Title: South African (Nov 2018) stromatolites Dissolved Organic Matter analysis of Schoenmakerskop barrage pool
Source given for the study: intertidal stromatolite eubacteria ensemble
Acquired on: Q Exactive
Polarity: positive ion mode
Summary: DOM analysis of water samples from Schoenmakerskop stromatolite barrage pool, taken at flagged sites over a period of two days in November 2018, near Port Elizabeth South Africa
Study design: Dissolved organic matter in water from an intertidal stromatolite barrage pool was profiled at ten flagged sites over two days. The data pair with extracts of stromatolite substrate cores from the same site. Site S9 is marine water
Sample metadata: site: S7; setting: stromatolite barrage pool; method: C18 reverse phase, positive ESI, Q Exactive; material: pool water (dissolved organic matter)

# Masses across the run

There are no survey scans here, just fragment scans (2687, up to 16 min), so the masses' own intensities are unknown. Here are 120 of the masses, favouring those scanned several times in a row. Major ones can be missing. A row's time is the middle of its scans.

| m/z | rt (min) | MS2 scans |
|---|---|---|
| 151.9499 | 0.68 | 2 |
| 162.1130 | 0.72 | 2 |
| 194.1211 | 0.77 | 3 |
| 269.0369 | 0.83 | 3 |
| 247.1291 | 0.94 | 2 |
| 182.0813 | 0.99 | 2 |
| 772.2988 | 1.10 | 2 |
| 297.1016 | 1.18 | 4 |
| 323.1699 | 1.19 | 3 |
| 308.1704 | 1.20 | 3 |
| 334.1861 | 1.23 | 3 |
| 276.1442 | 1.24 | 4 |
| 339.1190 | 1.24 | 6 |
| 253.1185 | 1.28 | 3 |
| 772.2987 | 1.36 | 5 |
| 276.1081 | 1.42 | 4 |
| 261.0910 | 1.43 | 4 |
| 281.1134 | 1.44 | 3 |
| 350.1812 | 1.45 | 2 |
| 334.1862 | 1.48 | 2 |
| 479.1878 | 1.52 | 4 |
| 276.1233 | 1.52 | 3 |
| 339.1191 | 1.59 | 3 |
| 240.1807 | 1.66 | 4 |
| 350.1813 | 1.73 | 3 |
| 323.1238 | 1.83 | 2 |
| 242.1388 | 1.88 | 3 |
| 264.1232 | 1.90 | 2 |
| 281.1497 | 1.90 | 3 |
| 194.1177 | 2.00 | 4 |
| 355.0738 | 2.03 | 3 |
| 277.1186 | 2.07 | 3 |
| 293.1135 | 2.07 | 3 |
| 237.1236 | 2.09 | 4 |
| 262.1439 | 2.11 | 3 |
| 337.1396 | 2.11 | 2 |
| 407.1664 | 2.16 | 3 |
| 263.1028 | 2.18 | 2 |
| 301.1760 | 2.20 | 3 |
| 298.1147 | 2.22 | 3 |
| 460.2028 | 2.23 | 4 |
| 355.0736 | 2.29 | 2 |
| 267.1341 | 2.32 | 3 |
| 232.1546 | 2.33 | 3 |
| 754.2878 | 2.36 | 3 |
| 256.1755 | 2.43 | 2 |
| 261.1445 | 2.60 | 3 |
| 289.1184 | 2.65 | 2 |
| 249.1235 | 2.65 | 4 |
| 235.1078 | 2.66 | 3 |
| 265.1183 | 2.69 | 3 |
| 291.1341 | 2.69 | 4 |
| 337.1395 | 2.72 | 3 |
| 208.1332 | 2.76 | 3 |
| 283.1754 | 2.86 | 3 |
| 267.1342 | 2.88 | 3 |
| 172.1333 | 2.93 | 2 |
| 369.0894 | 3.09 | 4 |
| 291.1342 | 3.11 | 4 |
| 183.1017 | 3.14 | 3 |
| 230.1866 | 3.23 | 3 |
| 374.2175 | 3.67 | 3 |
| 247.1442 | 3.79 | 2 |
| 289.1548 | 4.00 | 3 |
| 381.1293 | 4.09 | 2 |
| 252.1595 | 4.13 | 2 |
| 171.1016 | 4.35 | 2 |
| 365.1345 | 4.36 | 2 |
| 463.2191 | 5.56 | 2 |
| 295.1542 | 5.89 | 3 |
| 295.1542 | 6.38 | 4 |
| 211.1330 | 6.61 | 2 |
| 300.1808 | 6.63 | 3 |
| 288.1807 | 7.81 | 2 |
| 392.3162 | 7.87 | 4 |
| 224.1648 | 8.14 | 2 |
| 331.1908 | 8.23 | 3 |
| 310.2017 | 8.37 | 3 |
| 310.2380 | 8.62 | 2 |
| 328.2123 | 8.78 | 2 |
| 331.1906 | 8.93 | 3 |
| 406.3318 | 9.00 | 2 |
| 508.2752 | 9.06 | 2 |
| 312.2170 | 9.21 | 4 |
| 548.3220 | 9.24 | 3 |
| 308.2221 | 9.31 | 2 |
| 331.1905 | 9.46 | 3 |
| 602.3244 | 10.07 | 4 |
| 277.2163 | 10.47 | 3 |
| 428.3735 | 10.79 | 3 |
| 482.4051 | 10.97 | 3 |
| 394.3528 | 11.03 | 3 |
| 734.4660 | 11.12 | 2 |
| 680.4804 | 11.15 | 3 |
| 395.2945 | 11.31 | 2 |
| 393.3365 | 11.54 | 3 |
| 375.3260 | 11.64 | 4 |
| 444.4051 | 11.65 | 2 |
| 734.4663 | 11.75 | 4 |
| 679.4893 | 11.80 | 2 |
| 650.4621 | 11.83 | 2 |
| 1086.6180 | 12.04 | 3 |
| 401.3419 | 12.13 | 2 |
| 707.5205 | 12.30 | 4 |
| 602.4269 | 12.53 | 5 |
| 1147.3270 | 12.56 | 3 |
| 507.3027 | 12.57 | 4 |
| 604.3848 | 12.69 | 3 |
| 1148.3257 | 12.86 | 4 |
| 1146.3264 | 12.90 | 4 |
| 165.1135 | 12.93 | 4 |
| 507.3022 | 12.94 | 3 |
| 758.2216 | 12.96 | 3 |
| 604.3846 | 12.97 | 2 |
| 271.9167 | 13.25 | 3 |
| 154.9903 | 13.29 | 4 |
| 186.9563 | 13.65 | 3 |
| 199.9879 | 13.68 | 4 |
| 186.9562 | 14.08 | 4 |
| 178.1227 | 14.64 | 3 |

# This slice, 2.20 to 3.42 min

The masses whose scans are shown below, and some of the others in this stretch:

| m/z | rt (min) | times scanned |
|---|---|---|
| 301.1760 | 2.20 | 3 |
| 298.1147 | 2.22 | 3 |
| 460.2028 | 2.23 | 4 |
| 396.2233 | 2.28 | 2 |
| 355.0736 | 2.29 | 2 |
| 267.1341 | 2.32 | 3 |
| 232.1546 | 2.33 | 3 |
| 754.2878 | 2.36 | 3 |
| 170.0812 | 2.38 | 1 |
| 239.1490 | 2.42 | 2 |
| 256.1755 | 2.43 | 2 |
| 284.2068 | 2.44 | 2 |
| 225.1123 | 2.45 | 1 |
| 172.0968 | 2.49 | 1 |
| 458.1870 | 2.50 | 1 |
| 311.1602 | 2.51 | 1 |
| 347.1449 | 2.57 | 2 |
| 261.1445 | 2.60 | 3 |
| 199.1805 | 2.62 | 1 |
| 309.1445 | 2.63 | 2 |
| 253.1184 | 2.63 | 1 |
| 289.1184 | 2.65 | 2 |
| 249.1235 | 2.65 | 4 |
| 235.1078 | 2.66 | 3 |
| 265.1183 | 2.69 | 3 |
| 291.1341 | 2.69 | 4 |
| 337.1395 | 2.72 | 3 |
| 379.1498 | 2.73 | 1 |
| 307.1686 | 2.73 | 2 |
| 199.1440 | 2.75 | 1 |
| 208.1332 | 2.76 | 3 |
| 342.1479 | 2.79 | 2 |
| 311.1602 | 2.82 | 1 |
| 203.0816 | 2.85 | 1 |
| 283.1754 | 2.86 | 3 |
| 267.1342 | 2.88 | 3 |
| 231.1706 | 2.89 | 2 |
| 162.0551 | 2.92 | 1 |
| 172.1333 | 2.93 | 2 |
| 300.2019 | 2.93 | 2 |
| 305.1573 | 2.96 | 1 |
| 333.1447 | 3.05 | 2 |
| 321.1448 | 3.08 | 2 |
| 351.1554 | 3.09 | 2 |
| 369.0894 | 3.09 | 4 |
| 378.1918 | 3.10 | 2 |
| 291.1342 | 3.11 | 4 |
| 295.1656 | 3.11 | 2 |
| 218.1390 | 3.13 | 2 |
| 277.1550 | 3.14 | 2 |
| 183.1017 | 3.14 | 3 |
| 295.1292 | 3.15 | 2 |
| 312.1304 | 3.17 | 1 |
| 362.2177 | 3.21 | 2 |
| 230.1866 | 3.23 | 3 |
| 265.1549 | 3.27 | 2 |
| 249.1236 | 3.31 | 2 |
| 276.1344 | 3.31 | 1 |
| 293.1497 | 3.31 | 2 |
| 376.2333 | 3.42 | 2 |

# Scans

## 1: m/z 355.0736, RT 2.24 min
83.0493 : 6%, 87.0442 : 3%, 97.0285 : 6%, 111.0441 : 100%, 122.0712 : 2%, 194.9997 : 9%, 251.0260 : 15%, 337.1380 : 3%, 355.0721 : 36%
Tentative formulas, best first: C9H15N4O11+ 0.58. The first would be C9H14N4O11 as [M+H]+. If C9H15N4O11+: peaks explained: 251.0260 C5H7N4O8+, 111.0441 C6H7O2+, 97.0285 C5H5O2+, 83.0493 C5H7O+.

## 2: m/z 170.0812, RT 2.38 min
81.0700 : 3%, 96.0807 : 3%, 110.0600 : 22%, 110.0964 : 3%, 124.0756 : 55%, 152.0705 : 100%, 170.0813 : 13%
The ion is C8H12NO3+.
Fragment ions: m/z 110.0600 C6H8NO+ loss of C2H4O2; m/z 124.0756 C7H10NO+ loss of CH2O2; m/z 152.0705 C8H10NO2+ loss of H2O; m/z 170.0813 C8H12NO3+ (precursor)

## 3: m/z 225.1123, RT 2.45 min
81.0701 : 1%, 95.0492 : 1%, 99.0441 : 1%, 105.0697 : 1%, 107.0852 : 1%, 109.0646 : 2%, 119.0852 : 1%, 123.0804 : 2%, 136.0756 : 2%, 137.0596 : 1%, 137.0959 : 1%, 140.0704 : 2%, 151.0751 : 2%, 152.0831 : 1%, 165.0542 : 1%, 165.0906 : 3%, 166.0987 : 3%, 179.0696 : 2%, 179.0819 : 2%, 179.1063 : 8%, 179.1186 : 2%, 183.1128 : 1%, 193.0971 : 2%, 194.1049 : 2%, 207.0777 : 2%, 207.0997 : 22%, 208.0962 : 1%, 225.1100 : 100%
Neutral losses: CH2O2 to 179.1063, C2H4O2 to 165.0906. By mass alone: 137.0959 C9H13O+, 119.0852 C9H11+, 109.0646 C7H9O+, 99.0441 C5H7O2+, 95.0492 C6H7O+.

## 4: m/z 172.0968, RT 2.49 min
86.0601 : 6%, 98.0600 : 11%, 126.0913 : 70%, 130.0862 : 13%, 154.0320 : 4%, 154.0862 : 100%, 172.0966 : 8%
Ion C8H14NO3+, likely [M+H]+ of C8H13NO3; structure open.
Ranked candidates for C8H13NO3 [M+H]+: 4-oxo-4-pyrrolidin-1-ylbutanoic acid, O=C(O)CCC(=O)N1CCCC1 (17%); 4-(2-oxopyrrolidin-1-yl)butanoic acid, O=C(O)CCCN1CCCC1=O (4%); other (79%)
Fragment ions: m/z 86.0601 C4H8NO+ loss of C4H6O2; m/z 98.0600 C5H8NO+ loss of C3H6O2; m/z 126.0913 C7H12NO+ loss of CH2O2; m/z 130.0862 C6H12NO2+ loss of C2H2O; m/z 154.0862 C8H12NO2+ loss of H2O; m/z 172.0966 C8H14NO3+ (precursor)

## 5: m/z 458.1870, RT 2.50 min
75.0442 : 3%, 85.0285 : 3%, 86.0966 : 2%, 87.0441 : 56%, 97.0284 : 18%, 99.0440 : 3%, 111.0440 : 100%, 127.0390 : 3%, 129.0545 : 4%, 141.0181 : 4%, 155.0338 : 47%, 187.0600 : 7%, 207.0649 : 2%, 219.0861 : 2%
Ion C17H32NO13+, likely [M+NH4]+ of C17H28O13; structure open. Class: Organooxygen compounds.
Fragment ions: m/z 87.0441 C4H7O2+; m/z 97.0284 C5H5O2+; m/z 111.0440 C6H7O2+; m/z 141.0181 C6H5O4+; m/z 155.0338 C7H7O4+; m/z 187.0600 C8H11O5+

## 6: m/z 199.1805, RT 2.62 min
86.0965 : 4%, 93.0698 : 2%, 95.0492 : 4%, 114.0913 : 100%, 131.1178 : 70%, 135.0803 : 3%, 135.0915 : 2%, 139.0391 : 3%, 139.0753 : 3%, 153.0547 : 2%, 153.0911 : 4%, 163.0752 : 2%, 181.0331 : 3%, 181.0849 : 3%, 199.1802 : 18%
Ion C11H23N2O+, likely [M+H]+ of C11H22N2O; structure open.
Ranked candidates for C11H22N2O [M+H]+: CC(=O)NCCCCNC1CCCC1 (16%); other (84%)
Fragment ions: m/z 95.0492 C6H7O+; m/z 114.0913 C6H12NO+ loss of C5H11N; m/z 131.1178 C6H15N2O+ loss of C5H8; m/z 199.1802 C11H23N2O+ (precursor)

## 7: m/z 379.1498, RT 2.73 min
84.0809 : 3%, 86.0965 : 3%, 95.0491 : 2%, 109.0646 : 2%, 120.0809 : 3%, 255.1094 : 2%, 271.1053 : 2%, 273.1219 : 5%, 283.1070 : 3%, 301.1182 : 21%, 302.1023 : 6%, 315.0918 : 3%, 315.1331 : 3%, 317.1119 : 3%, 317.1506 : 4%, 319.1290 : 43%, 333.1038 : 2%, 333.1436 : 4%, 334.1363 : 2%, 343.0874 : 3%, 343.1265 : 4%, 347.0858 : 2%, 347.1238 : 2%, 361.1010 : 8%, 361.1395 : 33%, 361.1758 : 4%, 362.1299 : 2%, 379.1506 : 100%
The ion is C18H23N2O7+.
Fragment ions: m/z 84.0809 C5H10N+; m/z 86.0965 C5H12N+; m/z 95.0491 C6H7O+; m/z 109.0646 C7H9O+; m/z 120.0809 C8H10N+; m/z 283.1070 C16H15N2O3+; m/z 301.1182 C16H17N2O4+ loss of C2H6O3; m/z 302.1023 C16H16NO5+ loss of C2H7NO2; m/z 315.1331 C17H19N2O4+ loss of CH2O2 + H2O; m/z 317.1506 C17H21N2O4+ loss of CH2O3; m/z 319.1290 C16H19N2O5+ loss of C2H4O2; m/z 333.1436 C17H21N2O5+ loss of CH2O2; m/z 347.1238 C17H19N2O6+ loss of CH4O; m/z 361.1395 C18H21N2O6+ loss of H2O; m/z 379.1506 C18H23N2O7+ (precursor)

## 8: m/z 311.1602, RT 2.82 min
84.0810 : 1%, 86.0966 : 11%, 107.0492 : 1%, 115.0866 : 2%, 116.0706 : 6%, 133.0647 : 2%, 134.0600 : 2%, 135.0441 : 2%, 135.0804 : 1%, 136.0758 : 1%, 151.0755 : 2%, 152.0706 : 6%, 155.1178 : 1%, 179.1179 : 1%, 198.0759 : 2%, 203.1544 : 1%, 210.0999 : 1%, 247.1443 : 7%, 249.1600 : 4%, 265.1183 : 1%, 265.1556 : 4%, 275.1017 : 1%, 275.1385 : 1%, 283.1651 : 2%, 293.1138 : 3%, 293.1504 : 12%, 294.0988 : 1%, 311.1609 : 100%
Ion formula probably C15H23N2O5+.
Fragment ions: m/z 84.0810 C5H10N+; m/z 86.0966 C5H12N+; m/z 107.0492 C7H7O+; m/z 115.0866 C5H11N2O+; m/z 116.0706 C5H10NO2+; m/z 133.0647 C9H9O+; m/z 134.0600 C8H8NO+; m/z 135.0441 C8H7O2+; m/z 136.0758 C8H10NO+; m/z 151.0755 C9H11O2+; m/z 152.0706 C8H10NO2+; m/z 155.1178 C8H15N2O+; m/z 179.1179 C10H15N2O+; m/z 198.0759 C9H12NO4+; m/z 203.1544 C13H19N2+; m/z 210.0999 C10H14N2O3+•; m/z 247.1443 C14H19N2O2+ loss of CH2O2 + H2O; m/z 249.1600 C14H21N2O2+ loss of CH2O3; m/z 265.1183 C13H17N2O4+ loss of C2H6O; m/z 275.1385 C15H19N2O3+ loss of 2 H2O; m/z 283.1651 C14H23N2O4+ loss of CO; m/z 293.1504 C15H21N2O4+ loss of H2O; m/z 311.1609 C15H23N2O5+ (precursor)

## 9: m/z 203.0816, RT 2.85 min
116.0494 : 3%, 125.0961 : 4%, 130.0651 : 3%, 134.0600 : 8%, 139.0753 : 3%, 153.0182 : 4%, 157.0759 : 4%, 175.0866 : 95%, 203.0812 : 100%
The ion is C11H11N2O2+.
Fragment ions: m/z 134.0600 C8H8NO+ loss of C3H3NO; m/z 157.0759 C10H9N2+ loss of CH2O2; m/z 175.0866 C10H11N2O+ loss of CO; m/z 203.0812 C11H11N2O2+ (precursor)

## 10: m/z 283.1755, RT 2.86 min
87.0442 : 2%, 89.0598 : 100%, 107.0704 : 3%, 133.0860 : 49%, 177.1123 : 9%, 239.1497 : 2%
C12H26O7, seen as [M+H]+. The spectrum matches Hexaethylene glycol, OCCOCCOCCOCCOCCOCCO (MSI level 2).
Fragment ions: m/z 87.0442 C4H7O2+; m/z 89.0598 C4H9O2+ (piece *CCOCCO); m/z 177.1123 C8H17O4+ (piece *CCOCCOCCOCCO); m/z 239.1497 C10H23O6+ loss of C2H4O

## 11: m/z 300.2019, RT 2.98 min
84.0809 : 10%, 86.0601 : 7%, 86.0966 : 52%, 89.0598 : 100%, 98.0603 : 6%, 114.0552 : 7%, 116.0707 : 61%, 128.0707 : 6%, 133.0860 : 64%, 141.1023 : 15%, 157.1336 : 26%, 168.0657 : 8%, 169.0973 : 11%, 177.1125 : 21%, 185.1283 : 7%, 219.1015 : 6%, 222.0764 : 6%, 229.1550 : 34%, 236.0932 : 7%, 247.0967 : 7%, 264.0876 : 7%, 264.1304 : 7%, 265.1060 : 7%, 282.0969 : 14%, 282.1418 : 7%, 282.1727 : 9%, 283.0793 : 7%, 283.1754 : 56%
Elutes with scan 10, and together they fit one molecule, C12H26O7, as [M+H]+ there and [M+NH4]+ here. So this ion is probably C12H30NO7+.
Fragment ions: m/z 89.0598 C4H9O2+; m/z 283.1754 C12H27O7+ loss of NH3

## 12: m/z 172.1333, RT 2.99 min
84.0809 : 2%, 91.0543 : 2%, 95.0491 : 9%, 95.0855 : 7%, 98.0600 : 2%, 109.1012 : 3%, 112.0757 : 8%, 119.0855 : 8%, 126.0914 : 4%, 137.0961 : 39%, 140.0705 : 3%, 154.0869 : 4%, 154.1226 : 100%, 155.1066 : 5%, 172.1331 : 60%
Putatively gabapentin (C9H17NO2, [M+H]+): C(N)C1(CC(=O)O)CCCCC1.
Fragment ions: m/z 91.0543 C7H7+; m/z 95.0855 C7H11+ loss of C2H7NO2; m/z 109.1012 C8H13+ loss of CH5NO2; m/z 119.0855 C9H11+ loss of 2 H2O + NH3; m/z 137.0961 C9H13O+ loss of H2O + NH3; m/z 154.1226 C9H16NO+ loss of H2O; m/z 155.1066 C9H15O2+ loss of NH3; m/z 172.1331 C9H18NO2+ (precursor)

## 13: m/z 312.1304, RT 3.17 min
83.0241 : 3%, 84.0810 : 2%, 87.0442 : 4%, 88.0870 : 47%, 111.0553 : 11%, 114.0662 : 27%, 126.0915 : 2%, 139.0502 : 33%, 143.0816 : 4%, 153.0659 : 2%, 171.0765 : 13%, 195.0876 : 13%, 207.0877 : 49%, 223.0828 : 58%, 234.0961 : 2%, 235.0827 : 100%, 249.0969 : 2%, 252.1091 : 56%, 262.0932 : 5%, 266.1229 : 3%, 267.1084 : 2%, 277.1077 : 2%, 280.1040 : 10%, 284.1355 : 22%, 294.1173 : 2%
Ion C12H18N5O5+, likely [M+H]+ of C12H17N5O5; structure open.
Fragment ions: m/z 87.0442 C4H7O2+; m/z 88.0870 C3H10N3+; m/z 111.0553 C5H7N2O+; m/z 114.0662 C4H8N3O+; m/z 139.0502 C6H7N2O2+; m/z 143.0816 C6H11N2O2+; m/z 171.0765 C7H11N2O3+; m/z 195.0876 C8H11N4O2+; m/z 207.0877 C9H11N4O2+; m/z 223.0828 C9H11N4O3+ loss of C3H7NO2; m/z 235.0827 C10H11N4O3+ loss of C2H7NO2; m/z 252.1091 C10H14N5O3+ loss of C2H4O2; m/z 262.0932 C11H12N5O3+; m/z 280.1040 C11H14N5O4+ loss of CH4O; m/z 284.1355 C11H18N5O4+ loss of CO

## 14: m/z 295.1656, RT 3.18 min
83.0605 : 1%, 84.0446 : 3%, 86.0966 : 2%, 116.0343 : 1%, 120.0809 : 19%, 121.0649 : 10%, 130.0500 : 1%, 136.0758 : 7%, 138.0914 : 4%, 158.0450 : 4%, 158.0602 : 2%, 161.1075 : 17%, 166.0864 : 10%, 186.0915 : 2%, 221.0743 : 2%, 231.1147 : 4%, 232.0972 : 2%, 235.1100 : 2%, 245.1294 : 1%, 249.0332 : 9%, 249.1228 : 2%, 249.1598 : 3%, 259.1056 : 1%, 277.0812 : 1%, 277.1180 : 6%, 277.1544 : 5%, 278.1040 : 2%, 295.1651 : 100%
The ion is C15H23N2O4+.
Fragment ions: m/z 83.0605 C4H7N2+; m/z 84.0446 C4H6NO+; m/z 86.0966 C5H12N+; m/z 116.0343 C4H6NO3+; m/z 120.0809 C8H10N+; m/z 121.0649 C8H9O+; m/z 130.0500 C5H8NO3+; m/z 136.0758 C8H10NO+; m/z 138.0914 C8H12NO+; m/z 158.0450 C6H8NO4+; m/z 158.0602 C10H8NO+; m/z 161.1075 C10H13N2+; m/z 166.0864 C9H12NO2+; m/z 186.0915 C12H12NO+; m/z 232.0972 C13H14NO3+; m/z 245.1294 C14H17N2O2+; m/z 249.1228 C13H17N2O3+ loss of C2H6O; m/z 249.1598 C14H21N2O2+ loss of CH2O2; m/z 277.1544 C15H21N2O3+ loss of H2O; m/z 295.1651 C15H23N2O4+ (precursor)

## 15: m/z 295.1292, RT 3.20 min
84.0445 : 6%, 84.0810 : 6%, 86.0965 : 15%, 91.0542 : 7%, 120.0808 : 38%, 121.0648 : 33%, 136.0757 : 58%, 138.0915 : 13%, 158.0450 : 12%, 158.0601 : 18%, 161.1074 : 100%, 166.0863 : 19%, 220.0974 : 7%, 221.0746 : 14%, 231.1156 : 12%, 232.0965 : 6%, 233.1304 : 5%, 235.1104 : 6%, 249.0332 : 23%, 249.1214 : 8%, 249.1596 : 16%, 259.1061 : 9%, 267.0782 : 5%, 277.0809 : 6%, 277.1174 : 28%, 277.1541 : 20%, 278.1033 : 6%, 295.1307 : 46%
Ion C14H19N2O5+, likely [M+H]+ of C14H18N2O5; structure open.
Fragment ions: m/z 84.0445 C4H6NO+; m/z 84.0810 C5H10N+; m/z 86.0965 C5H12N+; m/z 91.0542 C7H7+; m/z 120.0808 C8H10N+; m/z 121.0648 C8H9O+; m/z 136.0757 C8H10NO+; m/z 138.0915 C8H12NO+; m/z 158.0450 C6H8NO4+; m/z 158.0601 C10H8NO+; m/z 161.1074 C10H13N2+; m/z 166.0863 C9H12NO2+; m/z 220.0974 C12H14NO3+ loss of C2H5NO2; m/z 232.0965 C13H14NO3+ loss of CH5NO2; m/z 277.1174 C14H17N2O4+ loss of H2O; m/z 295.1307 C14H19N2O5+ (precursor)

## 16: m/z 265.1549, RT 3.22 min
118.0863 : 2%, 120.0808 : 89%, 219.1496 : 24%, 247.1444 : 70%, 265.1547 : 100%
Ion C14H21N2O3+, likely [M+H]+ of C14H20N2O3; structure open. Class: Carboxylic acids and derivatives.
Fragment ions: m/z 120.0808 C8H10N+; m/z 219.1496 C13H19N2O+ loss of CH2O2; m/z 247.1444 C14H19N2O2+ loss of H2O; m/z 265.1547 C14H21N2O3+ (precursor)

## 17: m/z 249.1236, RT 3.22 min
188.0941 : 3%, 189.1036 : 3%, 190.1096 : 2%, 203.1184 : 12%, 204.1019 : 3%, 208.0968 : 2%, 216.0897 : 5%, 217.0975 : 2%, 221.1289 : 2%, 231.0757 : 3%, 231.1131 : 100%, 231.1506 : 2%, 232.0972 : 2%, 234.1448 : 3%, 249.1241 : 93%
Ion C13H17N2O3+, likely [M+H]+ of C13H16N2O3; structure open.
Fragment ions: m/z 203.1184 C12H15N2O+ loss of CH2O2; m/z 231.1131 C13H15N2O2+ loss of H2O; m/z 249.1241 C13H17N2O3+ (precursor)

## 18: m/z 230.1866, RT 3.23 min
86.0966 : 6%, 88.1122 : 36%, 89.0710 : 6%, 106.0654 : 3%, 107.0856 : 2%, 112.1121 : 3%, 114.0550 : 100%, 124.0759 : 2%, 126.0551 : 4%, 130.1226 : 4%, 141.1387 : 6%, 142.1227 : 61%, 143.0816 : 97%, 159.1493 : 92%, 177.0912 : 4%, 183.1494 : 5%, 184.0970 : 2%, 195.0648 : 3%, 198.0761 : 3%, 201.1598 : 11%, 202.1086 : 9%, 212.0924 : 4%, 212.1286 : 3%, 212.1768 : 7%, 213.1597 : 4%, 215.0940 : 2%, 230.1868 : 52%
Ion C11H24N3O2+, likely [M+H]+ of C11H23N3O2; structure open. Class: Carboxylic acids and derivatives.
Fragment ions: m/z 86.0966 C5H12N+; m/z 88.1122 C5H14N+; m/z 89.0710 C3H9N2O+; m/z 114.0550 C5H8NO2+; m/z 126.0551 C6H8NO2+; m/z 141.1387 C8H17N2+ loss of C3H7NO2; m/z 142.1227 C8H16NO+ loss of C3H8N2O; m/z 143.0816 C6H11N2O2+ loss of C5H13N; m/z 159.1493 C8H19N2O+ loss of C3H5NO; m/z 183.1494 C10H19N2O+ loss of CH5NO; m/z 201.1598 C10H21N2O2+ loss of CH3N; m/z 230.1868 C11H24N3O2+ (precursor)

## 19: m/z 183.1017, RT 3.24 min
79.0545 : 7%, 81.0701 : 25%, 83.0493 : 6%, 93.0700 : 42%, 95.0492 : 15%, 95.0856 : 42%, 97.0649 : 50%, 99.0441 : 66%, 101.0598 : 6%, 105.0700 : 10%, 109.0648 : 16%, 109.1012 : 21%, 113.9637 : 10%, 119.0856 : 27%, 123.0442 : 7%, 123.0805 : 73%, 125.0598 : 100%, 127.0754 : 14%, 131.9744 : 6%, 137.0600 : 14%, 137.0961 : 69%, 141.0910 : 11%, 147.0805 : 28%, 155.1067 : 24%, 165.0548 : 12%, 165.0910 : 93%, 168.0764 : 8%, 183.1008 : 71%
The ion is C10H15O3+.
Fragment ions: m/z 79.0545 C6H7+; m/z 81.0701 C6H9+; m/z 83.0493 C5H7O+; m/z 93.0700 C7H9+ loss of C3H6O3; m/z 95.0492 C6H7O+ loss of C4H8O2; m/z 95.0856 C7H11+ loss of C3H4O3; m/z 97.0649 C6H9O+ loss of C4H6O2; m/z 99.0441 C5H7O2+ loss of C5H8O; m/z 101.0598 C5H9O2+ loss of C5H6O; m/z 105.0700 C8H9+ loss of C2H6O3; m/z 109.0648 C7H9O+ loss of C3H6O2; m/z 109.1012 C8H13+ loss of C2H2O3; m/z 119.0856 C9H11+ loss of CH2O2 + H2O; m/z 123.0442 C7H7O2+ loss of C3H8O; m/z 125.0598 C7H9O2+ loss of C3H6O; m/z 127.0754 C7H11O2+ loss of C3H4O; m/z 137.0600 C8H9O2+ loss of C2H6O; m/z 137.0961 C9H13O+ loss of CH2O2; m/z 141.0910 C8H13O2+ loss of C2H2O; m/z 147.0805 C10H11O+ loss of 2 H2O; m/z 155.1067 C9H15O2+ loss of CO; m/z 165.0910 C10H13O2+ loss of H2O; m/z 183.1008 C10H15O3+ (precursor)

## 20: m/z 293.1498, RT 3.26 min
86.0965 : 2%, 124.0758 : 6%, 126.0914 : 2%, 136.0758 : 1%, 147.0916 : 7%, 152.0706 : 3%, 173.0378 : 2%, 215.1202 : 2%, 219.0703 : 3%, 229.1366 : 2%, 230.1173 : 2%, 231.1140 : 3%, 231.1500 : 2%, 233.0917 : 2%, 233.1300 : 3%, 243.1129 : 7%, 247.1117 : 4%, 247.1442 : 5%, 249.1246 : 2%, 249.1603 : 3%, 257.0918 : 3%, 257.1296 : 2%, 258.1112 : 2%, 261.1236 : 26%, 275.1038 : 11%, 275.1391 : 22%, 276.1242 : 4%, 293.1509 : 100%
The ion is C15H21N2O4+.
Fragment ions: m/z 86.0965 C5H12N+; m/z 124.0758 C7H10NO+; m/z 126.0914 C7H12NO+; m/z 136.0758 C8H10NO+; m/z 147.0916 C9H11N2+; m/z 152.0706 C8H10NO2+; m/z 230.1173 C14H16NO2+ loss of CH5NO2; m/z 231.1500 C14H19N2O+ loss of CH2O3; m/z 233.0917 C12H13N2O3+ loss of C3H8O; m/z 243.1129 C14H15N2O2+; m/z 247.1442 C14H19N2O2+ loss of CH2O2; m/z 249.1603 C14H21N2O2+ loss of CO2; m/z 261.1236 C14H17N2O3+ loss of CH4O; m/z 275.1391 C15H19N2O3+ loss of H2O; m/z 293.1509 C15H21N2O4+ (precursor)

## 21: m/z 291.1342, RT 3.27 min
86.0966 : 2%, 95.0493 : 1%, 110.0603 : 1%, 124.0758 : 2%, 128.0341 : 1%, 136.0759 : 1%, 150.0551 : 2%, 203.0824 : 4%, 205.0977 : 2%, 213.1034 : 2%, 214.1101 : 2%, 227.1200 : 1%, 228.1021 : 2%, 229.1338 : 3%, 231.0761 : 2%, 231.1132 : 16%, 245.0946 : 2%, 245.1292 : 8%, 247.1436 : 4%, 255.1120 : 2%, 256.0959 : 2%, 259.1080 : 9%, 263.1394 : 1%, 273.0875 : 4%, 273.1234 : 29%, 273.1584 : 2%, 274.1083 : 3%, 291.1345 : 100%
The ion is C15H19N2O4+.
Fragment ions: m/z 86.0966 C5H12N+; m/z 95.0493 C6H7O+; m/z 110.0603 C6H8NO+; m/z 124.0758 C7H10NO+; m/z 128.0341 C5H6NO3+; m/z 136.0759 C8H10NO+; m/z 150.0551 C8H8NO2+; m/z 203.0824 C11H11N2O2+ loss of C4H8O2; m/z 205.0977 C11H13N2O2+ loss of C4H6O2; m/z 228.1021 C14H14NO2+ loss of CH5NO2; m/z 229.1338 C14H17N2O+ loss of CH2O3; m/z 231.0761 C12H11N2O3+ loss of C3H8O; m/z 231.1132 C13H15N2O2+ loss of C2H4O2; m/z 245.1292 C14H17N2O2+ loss of CH2O2; m/z 247.1436 C14H19N2O2+ loss of CO2; m/z 255.1120 C15H15N2O2+ loss of 2 H2O; m/z 256.0959 C15H14NO3+ loss of H2O + NH3; m/z 259.1080 C14H15N2O3+ loss of CH4O; m/z 263.1394 C14H19N2O3+ loss of CO; m/z 273.1234 C15H17N2O3+ loss of H2O; m/z 274.1083 C15H16NO4+ loss of NH3; m/z 291.1345 C15H19N2O4+ (precursor)

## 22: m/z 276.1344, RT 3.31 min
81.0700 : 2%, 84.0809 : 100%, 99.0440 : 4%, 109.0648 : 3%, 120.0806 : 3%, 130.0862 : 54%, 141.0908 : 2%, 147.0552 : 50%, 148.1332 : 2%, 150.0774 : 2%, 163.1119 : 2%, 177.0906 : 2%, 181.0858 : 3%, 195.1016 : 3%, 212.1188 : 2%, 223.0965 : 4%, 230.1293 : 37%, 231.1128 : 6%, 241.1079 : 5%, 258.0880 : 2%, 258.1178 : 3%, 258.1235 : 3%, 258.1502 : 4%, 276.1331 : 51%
Ion C14H18N3O3+, likely [M+H]+ of C14H17N3O3; structure open.
Fragment ions: m/z 84.0809 C5H10N+; m/z 130.0862 C6H12NO2+; m/z 147.0552 C8H7N2O+; m/z 230.1293 C13H16N3O+ loss of CH2O2; m/z 231.1128 C13H15N2O2+ loss of CH3NO; m/z 276.1331 C14H18N3O3+ (precursor)

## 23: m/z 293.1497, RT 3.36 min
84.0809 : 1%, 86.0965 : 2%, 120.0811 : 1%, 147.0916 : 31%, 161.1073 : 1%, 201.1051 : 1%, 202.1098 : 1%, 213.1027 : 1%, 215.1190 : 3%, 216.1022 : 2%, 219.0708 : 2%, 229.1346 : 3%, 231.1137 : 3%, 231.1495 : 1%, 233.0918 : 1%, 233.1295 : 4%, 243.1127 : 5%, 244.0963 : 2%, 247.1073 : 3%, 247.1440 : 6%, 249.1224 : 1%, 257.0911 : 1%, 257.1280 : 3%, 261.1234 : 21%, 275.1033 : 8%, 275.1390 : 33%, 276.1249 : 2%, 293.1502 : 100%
The ion is C15H21N2O4+.
Fragment ions: m/z 84.0809 C5H10N+; m/z 86.0965 C5H12N+; m/z 147.0916 C9H11N2+; m/z 161.1073 C10H13N2+; m/z 213.1027 C13H13N2O+; m/z 216.1022 C13H14NO2+ loss of C2H7NO2; m/z 231.1137 C13H15N2O2+ loss of C2H6O2; m/z 233.0918 C12H13N2O3+ loss of C3H8O; m/z 243.1127 C14H15N2O2+; m/z 244.0963 C14H14NO3+; m/z 247.1073 C13H15N2O3+ loss of C2H6O; m/z 247.1440 C14H19N2O2+ loss of CH2O2; m/z 249.1224 C13H17N2O3+ loss of C2H4O; m/z 257.1280 C15H17N2O2+ loss of 2 H2O; m/z 261.1234 C14H17N2O3+ loss of CH4O; m/z 275.1390 C15H19N2O3+ loss of H2O; m/z 293.1502 C15H21N2O4+ (precursor)

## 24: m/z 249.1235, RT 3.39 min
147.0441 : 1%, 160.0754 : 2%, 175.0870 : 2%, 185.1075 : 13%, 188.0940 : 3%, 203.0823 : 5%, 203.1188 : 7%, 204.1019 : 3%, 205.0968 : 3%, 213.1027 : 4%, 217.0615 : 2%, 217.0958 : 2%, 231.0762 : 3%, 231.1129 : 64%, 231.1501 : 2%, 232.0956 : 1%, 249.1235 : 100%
The ion is C13H17N2O3+.
Fragment ions: m/z 185.1075 C12H13N2+ loss of CH2O2 + H2O; m/z 203.0823 C11H11N2O2+ loss of C2H6O; m/z 203.1188 C12H15N2O+ loss of CH2O2; m/z 204.1019 C12H14NO2+ loss of CH3NO; m/z 205.0968 C11H13N2O2+ loss of C2H4O; m/z 213.1027 C13H13N2O+ loss of 2 H2O; m/z 231.1129 C13H15N2O2+ loss of H2O; m/z 249.1235 C13H17N2O3+ (precursor)

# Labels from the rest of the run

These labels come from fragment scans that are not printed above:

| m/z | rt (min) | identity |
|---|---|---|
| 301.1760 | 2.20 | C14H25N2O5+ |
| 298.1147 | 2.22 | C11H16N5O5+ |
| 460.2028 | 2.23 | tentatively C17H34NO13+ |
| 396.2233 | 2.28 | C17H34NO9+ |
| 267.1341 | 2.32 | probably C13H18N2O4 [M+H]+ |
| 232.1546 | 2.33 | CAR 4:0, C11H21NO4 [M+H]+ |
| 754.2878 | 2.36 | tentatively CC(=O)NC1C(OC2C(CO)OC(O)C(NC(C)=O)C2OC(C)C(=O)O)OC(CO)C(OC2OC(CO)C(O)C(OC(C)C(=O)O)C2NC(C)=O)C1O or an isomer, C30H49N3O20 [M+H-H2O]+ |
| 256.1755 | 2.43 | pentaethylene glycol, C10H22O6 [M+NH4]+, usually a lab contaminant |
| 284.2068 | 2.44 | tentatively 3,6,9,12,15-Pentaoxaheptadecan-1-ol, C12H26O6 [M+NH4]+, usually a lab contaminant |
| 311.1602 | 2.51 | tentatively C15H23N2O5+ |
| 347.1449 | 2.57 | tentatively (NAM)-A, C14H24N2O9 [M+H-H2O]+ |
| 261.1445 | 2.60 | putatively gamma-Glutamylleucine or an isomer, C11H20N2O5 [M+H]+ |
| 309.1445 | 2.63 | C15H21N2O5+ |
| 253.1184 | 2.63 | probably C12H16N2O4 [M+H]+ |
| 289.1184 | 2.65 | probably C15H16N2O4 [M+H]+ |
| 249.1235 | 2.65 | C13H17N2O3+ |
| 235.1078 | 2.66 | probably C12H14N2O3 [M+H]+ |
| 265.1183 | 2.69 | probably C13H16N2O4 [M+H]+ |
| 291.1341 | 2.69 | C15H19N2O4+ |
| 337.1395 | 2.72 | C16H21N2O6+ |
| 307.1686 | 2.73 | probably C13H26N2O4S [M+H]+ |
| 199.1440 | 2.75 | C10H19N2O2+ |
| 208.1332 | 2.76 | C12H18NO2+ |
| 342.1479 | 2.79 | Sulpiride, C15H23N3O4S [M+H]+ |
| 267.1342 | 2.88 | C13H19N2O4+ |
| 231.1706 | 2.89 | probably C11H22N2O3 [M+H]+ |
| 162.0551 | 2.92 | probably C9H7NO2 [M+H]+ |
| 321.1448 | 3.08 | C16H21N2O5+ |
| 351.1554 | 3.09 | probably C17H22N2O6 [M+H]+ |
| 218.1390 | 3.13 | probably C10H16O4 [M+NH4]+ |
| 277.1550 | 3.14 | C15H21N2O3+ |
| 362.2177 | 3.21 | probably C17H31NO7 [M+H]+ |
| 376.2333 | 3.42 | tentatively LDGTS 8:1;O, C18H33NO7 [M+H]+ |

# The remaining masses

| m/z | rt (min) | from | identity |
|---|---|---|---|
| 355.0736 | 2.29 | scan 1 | unknown |
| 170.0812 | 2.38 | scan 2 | C8H12NO3+ |
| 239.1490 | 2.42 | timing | probably [M+H]+ of the molecule that gives 256.1755 (pentaethylene glycol), usually a lab contaminant |
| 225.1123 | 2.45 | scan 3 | unknown |
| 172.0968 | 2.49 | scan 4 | probably C8H13NO3 [M+H]+ |
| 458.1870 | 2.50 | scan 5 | probably C17H28O13 [M+NH4]+ |
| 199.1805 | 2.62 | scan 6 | probably C11H22N2O [M+H]+ |
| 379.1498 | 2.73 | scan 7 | C18H23N2O7+ |
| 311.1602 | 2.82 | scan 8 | tentatively C15H23N2O5+ |
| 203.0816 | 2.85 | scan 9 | C11H11N2O2+ |
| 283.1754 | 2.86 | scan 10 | putatively Hexaethylene glycol, C12H26O7 [M+H]+, usually a lab contaminant |
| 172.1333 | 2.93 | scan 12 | putatively gabapentin, C9H17NO2 [M+H]+ |
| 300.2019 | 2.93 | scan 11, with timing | probably [M+NH4]+ of the molecule that gives 283.1754 (putatively Hexaethylene glycol), usually a lab contaminant |
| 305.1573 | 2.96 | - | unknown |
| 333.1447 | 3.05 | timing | probably [M+H-H2O]+ of the molecule that gives 351.1554 (C17H22N2O6) |
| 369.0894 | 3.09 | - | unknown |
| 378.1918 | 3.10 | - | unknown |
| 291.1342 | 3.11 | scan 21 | C15H19N2O4+ |
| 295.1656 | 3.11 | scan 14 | C15H23N2O4+ |
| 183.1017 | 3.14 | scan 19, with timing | probably [M+H-H2O]+ of the molecule that gives 218.1390 (C10H16O4) |
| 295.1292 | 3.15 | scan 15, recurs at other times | probably C14H18N2O5 [M+H]+ (perhaps background, or a peak's tail) |
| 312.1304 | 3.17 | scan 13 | probably C12H17N5O5 [M+H]+ |
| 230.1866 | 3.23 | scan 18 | probably C11H23N3O2 [M+H]+ |
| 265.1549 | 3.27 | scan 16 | probably C14H20N2O3 [M+H]+ |
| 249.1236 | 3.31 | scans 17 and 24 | probably C13H16N2O3 [M+H]+ |
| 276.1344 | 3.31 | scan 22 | probably C14H17N3O3 [M+H]+ |
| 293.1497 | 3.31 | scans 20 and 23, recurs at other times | C15H21N2O4+ (perhaps background, or a peak's tail) |

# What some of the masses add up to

- At 2.43 min, 2 masses probably come from one molecule, pentaethylene glycol (C10H22O6), usually a lab contaminant: 256.1755 [M+NH4]+ and 239.1490 [M+H]+.
- At 2.86 min, 2 masses probably come from one molecule, putatively Hexaethylene glycol (C12H26O7), usually a lab contaminant: 283.1754 [M+H]+ and 300.2019 [M+NH4]+.
- At 3.09 min, 2 masses probably come from one molecule, C17H22N2O6: 351.1554 [M+H]+ and 333.1447 [M+H-H2O]+.
- At 3.13 min, 2 masses probably come from one molecule, C10H16O4: 218.1390 [M+NH4]+ and 183.1017 [M+H-H2O]+.